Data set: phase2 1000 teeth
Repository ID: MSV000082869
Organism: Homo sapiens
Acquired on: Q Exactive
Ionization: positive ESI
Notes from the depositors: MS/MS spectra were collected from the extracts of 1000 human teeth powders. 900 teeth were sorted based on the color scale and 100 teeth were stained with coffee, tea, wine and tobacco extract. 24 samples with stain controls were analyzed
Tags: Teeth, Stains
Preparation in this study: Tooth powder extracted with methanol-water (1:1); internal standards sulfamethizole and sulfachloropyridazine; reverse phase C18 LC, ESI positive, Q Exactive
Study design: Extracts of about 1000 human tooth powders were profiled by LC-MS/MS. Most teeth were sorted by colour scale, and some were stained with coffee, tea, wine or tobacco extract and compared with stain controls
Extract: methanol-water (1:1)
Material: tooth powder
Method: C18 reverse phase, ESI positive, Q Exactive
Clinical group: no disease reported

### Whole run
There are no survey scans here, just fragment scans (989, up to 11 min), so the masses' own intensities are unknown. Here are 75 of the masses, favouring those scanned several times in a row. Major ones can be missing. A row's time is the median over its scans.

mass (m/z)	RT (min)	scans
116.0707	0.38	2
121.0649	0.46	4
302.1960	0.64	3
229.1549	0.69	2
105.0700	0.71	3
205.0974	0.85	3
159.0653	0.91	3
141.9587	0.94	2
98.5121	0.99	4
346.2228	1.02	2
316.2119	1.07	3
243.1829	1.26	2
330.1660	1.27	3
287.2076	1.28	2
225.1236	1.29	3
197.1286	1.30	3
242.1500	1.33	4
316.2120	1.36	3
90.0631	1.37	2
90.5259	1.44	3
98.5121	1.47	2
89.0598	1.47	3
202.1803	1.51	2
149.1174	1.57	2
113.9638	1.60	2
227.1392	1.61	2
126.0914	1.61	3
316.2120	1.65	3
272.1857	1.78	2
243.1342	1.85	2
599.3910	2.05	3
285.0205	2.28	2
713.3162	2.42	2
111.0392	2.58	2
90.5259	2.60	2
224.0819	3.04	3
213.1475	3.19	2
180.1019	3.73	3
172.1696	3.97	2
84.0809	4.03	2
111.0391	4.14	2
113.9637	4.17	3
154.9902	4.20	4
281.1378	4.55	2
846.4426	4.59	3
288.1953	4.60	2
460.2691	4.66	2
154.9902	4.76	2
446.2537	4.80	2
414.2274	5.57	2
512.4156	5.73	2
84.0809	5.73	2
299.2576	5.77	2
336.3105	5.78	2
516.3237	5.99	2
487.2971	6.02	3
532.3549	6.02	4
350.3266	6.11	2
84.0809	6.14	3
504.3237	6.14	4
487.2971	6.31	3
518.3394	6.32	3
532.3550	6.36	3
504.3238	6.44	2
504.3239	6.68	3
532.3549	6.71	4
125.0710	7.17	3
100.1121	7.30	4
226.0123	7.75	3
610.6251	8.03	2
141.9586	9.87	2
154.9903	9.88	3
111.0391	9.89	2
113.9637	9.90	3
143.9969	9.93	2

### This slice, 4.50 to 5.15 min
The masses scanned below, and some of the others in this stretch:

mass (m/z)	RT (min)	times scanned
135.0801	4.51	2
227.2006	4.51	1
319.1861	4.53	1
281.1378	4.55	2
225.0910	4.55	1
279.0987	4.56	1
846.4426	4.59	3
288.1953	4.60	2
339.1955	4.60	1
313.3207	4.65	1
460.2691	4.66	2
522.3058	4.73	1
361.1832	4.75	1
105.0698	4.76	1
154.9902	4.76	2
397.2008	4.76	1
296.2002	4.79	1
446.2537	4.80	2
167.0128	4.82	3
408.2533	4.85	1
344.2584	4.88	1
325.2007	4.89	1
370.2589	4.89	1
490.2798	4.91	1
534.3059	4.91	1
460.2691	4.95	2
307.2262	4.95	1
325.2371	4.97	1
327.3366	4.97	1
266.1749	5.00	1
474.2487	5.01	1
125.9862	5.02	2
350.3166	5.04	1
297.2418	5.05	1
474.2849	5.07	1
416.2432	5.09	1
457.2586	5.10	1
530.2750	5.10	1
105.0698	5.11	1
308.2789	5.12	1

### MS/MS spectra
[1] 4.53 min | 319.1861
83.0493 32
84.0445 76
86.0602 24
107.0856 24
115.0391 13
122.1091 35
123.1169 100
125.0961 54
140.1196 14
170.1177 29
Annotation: Tentative composition C17H28NaO4+. Another ion of the same compound would help confirm this. Confidence 0.63.
Peaks:
- 83.0493 C5H7O+
- 107.0856 C8H11+
- 115.0391 C5H7O3+
- 123.1169 C9H15+
- 125.0961 C8H13O+

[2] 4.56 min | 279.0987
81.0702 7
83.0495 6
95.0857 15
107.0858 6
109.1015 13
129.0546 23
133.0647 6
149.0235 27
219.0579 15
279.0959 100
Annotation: Low-mass fragments fit 109.1015 C8H13+, 107.0858 C8H11+, 95.0857 C7H11+, 83.0495 C5H7O+, 81.0702 C6H9+. Formula: undetermined. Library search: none.

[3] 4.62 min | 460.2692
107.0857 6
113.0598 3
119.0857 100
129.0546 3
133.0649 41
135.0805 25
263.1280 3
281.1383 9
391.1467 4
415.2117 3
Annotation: [M+Na]+ of C25H35N5O2; best candidate, uncertain: N=C(N)c1ccc(OCCCC2CCN(CCCOc3ccc(C(=N)N)cc3)CC2)cc1. A better scan would help confirm this. Confidence 0.59.
Peaks:
- 107.0857 C8H11+
- 119.0857 C9H11+
- 133.0649 C9H9O+
- 135.0805 C9H11O+
- 281.1383 C14H18N4NaO+
Possible structures for C25H35N5O2 [M+Na]+ (probability):
- N=C(N)c1ccc(OCCCC2CCN(CCCOc3ccc(C(=N)N)cc3)CC2)cc1, p=59%
- not listed, p=41%

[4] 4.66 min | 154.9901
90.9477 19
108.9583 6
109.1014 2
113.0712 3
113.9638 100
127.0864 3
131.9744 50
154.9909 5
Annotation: Likely inorganic or metal-containing ion. Confidence 0.80.

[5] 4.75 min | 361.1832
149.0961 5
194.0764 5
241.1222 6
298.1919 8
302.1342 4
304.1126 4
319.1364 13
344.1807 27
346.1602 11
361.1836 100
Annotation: Mass differences fit C3H6 to 319.1364. Candidate ion formulas, none certain: C21H29O3S+, score 0.86. If C21H29O3S+: peaks explained: 319.1364 C18H23O3S+, 241.1222 C16H17O2+, 149.0961 C10H13O+. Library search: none.

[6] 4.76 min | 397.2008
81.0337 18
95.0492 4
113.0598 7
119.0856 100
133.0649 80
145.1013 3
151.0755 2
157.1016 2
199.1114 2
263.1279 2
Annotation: Ion formula C24H29O5+; adduct and structure open. A better scan would help confirm this. Confidence 0.91.
Peaks:
- 81.0337 C5H5O+
- 95.0492 C6H7O+
- 113.0598 C6H9O2+
- 119.0856 C9H11+
- 133.0649 C9H9O+
Possible structures for C24H30O6 [M+H-H2O]+ (probability):
- Dimethyldibenzylidene sorbitol, Cc1ccc(C2OC3COC(c4ccc(C)c(C)c4)OC3C(C(O)CO)O2)cc1C, p=17%
- Cc1ccc(C)c(C2OC3COC(c4cc(C)ccc4C)OC3C(C(O)CO)O2)c1, p=6%
- not listed, p=77%

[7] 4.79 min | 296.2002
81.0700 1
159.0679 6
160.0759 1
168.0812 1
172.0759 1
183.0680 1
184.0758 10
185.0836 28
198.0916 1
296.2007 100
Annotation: Candidate ion formulas, none certain: C20H26NO+, score 0.89. The first would be C20H25NO as [M+H]+. If C20H26NO+: assigned product ions: 198.0916 C13H12NO+, 184.0758 C12H10NO+, 172.0759 C11H10NO+. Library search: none.

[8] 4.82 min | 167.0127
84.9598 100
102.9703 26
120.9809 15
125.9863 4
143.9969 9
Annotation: Likely inorganic or metal-containing ion. Confidence 0.80.

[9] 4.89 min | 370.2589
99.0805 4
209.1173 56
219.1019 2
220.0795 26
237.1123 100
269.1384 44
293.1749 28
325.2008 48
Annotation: Ion formula C20H36NO5+; adduct and structure open. A better scan would help confirm this. Confidence 0.98.
Peaks:
- 99.0805 C6H11O+
- 209.1173 C12H17O3+
- 269.1384 C14H21O5+
- 293.1749 C17H25O4+
- 325.2008 C18H29O5+ (loss of C2H7N)
Possible structures for C20H32O5 [M+NH4]+ (probability):
- PGI2, CCCCCC(O)C=CC1C(O)CC2OC(=CCCCC(=O)O)CC21, p=15%
- Prostaglandin E2, CCCCCC(O)C=CC1C(O)CC(=O)C1CC=CCCCC(=O)O, p=10%
- CC(C)(C)OC(=O)OC12CC3CC(C1)CC(C(=O)OC(C)(C)C)(C3)C2, p=3%
- not listed, p=72%

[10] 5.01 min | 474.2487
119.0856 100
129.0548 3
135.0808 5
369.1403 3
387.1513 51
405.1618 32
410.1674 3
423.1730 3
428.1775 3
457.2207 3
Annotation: Low-mass fragments fit 135.0808 C9H11O+, 119.0856 C9H11+. Formula: undetermined. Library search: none.

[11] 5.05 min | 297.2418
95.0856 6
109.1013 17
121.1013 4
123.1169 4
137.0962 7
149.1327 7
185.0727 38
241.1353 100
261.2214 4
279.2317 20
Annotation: C18H33O3+; most likely C18H32O3 as [M+H]+. No structure assigned. Much of the strong signal is not assigned to this ion.

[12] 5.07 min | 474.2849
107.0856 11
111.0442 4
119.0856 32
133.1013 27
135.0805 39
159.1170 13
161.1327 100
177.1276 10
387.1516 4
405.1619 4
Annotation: C27H40NO6+; most likely C27H36O6 as [M+NH4]+. No structure assigned. Confidence 0.82.
Peaks:
- 107.0856 C8H11+
- 111.0442 C6H7O2+
- 119.0856 C9H11+
- 133.1013 C10H13+
- 135.0805 C9H11O+
- 159.1170 C12H15+
- 161.1327 C12H17+
- 177.1276 C12H17O+

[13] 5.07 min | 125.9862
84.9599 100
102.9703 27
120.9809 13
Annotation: Reads as calcium adduct ion (CaC3H4NO2+). Confidence 0.65.

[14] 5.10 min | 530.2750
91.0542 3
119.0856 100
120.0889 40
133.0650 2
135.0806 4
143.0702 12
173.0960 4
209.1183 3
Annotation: [M+NH4]+ of C29H36O8; best candidate, uncertain: C=C(C)C(=O)OCC(O)COc1ccc(C(C)(C)c2ccc(OCC(O)COC(=O)C(=C)C)cc2)cc1. Confidence 0.68. Class: Benzene and substituted derivatives.
Peaks:
- 119.0856 C9H11+
- 143.0702 C7H11O3+
- 173.0960 C12H13O+
Possible structures for C29H36O8 [M+NH4]+ (probability):
- C=C(C)C(=O)OCC(O)COc1ccc(C(C)(C)c2ccc(OCC(O)COC(=O)C(=C)C)cc2)cc1, p=68%
- CC=CC(=O)OCC(O)COc1ccc(C(C)(C)c2ccc(OCC(O)COC(=O)C=CC)cc2)cc1, p=16%
- C=C(C)C(=O)OC(C)(O)COc1ccc(C(C)(C)c2ccc(OCC(C)(O)OC(=O)C(=C)C)cc2)cc1, p=5%
- C=C(C)C(=O)OC(Oc1ccc(C(C)(C)c2ccc(OC(OC(=O)C(=C)C)C(C)O)cc2)cc1)C(C)O, p=4%
- not listed, p=7%

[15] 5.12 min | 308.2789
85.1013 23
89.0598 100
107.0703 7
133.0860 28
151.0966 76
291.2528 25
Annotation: Tentatively 2-[2-(2-decoxyethoxy)ethoxy]ethanol, CCCCCCCCCCOCCOCCOCCO or a related isomer (C16H34O4, [M+NH4]+). Confidence 0.56. Class: Organooxygen compounds.
Peaks:
- 85.1013 C6H13+
- 107.0703 C4H11O3+
- 151.0966 C6H15O4+
- 291.2528 C16H35O4+ (loss of NH3)

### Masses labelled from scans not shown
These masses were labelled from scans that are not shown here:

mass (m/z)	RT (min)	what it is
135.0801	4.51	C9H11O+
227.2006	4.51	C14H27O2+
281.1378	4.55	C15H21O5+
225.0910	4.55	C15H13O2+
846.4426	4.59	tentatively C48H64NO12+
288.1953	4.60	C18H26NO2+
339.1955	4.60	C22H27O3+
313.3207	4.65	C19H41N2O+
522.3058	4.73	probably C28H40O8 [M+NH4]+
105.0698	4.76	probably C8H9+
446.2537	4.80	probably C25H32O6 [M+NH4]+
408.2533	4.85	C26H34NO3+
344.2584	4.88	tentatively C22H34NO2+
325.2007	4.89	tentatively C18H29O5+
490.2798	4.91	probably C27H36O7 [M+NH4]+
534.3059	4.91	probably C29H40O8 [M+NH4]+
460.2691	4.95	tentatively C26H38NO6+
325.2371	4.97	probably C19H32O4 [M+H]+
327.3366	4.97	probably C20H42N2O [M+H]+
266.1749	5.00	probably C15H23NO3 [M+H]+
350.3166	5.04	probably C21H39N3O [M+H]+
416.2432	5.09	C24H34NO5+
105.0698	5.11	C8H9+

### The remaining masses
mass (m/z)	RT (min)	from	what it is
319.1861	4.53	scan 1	tentatively C17H28NaO4+
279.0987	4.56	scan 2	unknown
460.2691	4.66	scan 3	tentatively N=C(N)c1ccc(OCCCC2CCN(CCCOc3ccc(C(=N)N)cc3)CC2)cc1, C25H35N5O2 [M+Na]+
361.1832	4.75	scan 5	unknown
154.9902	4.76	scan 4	probably an inorganic or metal-containing ion
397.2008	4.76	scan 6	probably C24H29O5+
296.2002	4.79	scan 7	unknown
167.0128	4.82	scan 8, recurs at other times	probably an inorganic or metal-containing ion (perhaps background, or a peak's tail)
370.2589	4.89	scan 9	probably C20H36NO5+
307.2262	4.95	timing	probably [M+H-H2O]+ of the molecule that gives 325.2371 (C19H32O4)
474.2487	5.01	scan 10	unknown
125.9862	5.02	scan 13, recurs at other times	probably a calcium adduct ion (perhaps background, or a peak's tail)
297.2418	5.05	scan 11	probably C18H32O3 [M+H]+ (the spectrum may be mixed)
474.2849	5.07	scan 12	probably C27H36O6 [M+NH4]+
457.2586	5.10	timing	probably [M+H]+ of the molecule that gives 474.2849 (C27H36O6)
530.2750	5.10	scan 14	tentatively C=C(C)C(=O)OCC(O)COc1ccc(C(C)(C)c2ccc(OCC(O)COC(=O)C(=C)C)cc2)cc1, C29H36O8 [M+NH4]+, usually a lab contaminant
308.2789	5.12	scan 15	tentatively 2-[2-(2-decoxyethoxy)ethoxy]ethanol or an isomer, C16H34O4 [M+NH4]+, usually a lab contaminant

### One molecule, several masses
- At 4.97 min, 2 masses probably come from one molecule, C19H32O4: 325.2371 [M+H]+ and 307.2262 [M+H-H2O]+.
- At 5.07 min, 2 masses probably come from one molecule, C27H36O6: 474.2849 [M+NH4]+ and 457.2586 [M+H]+.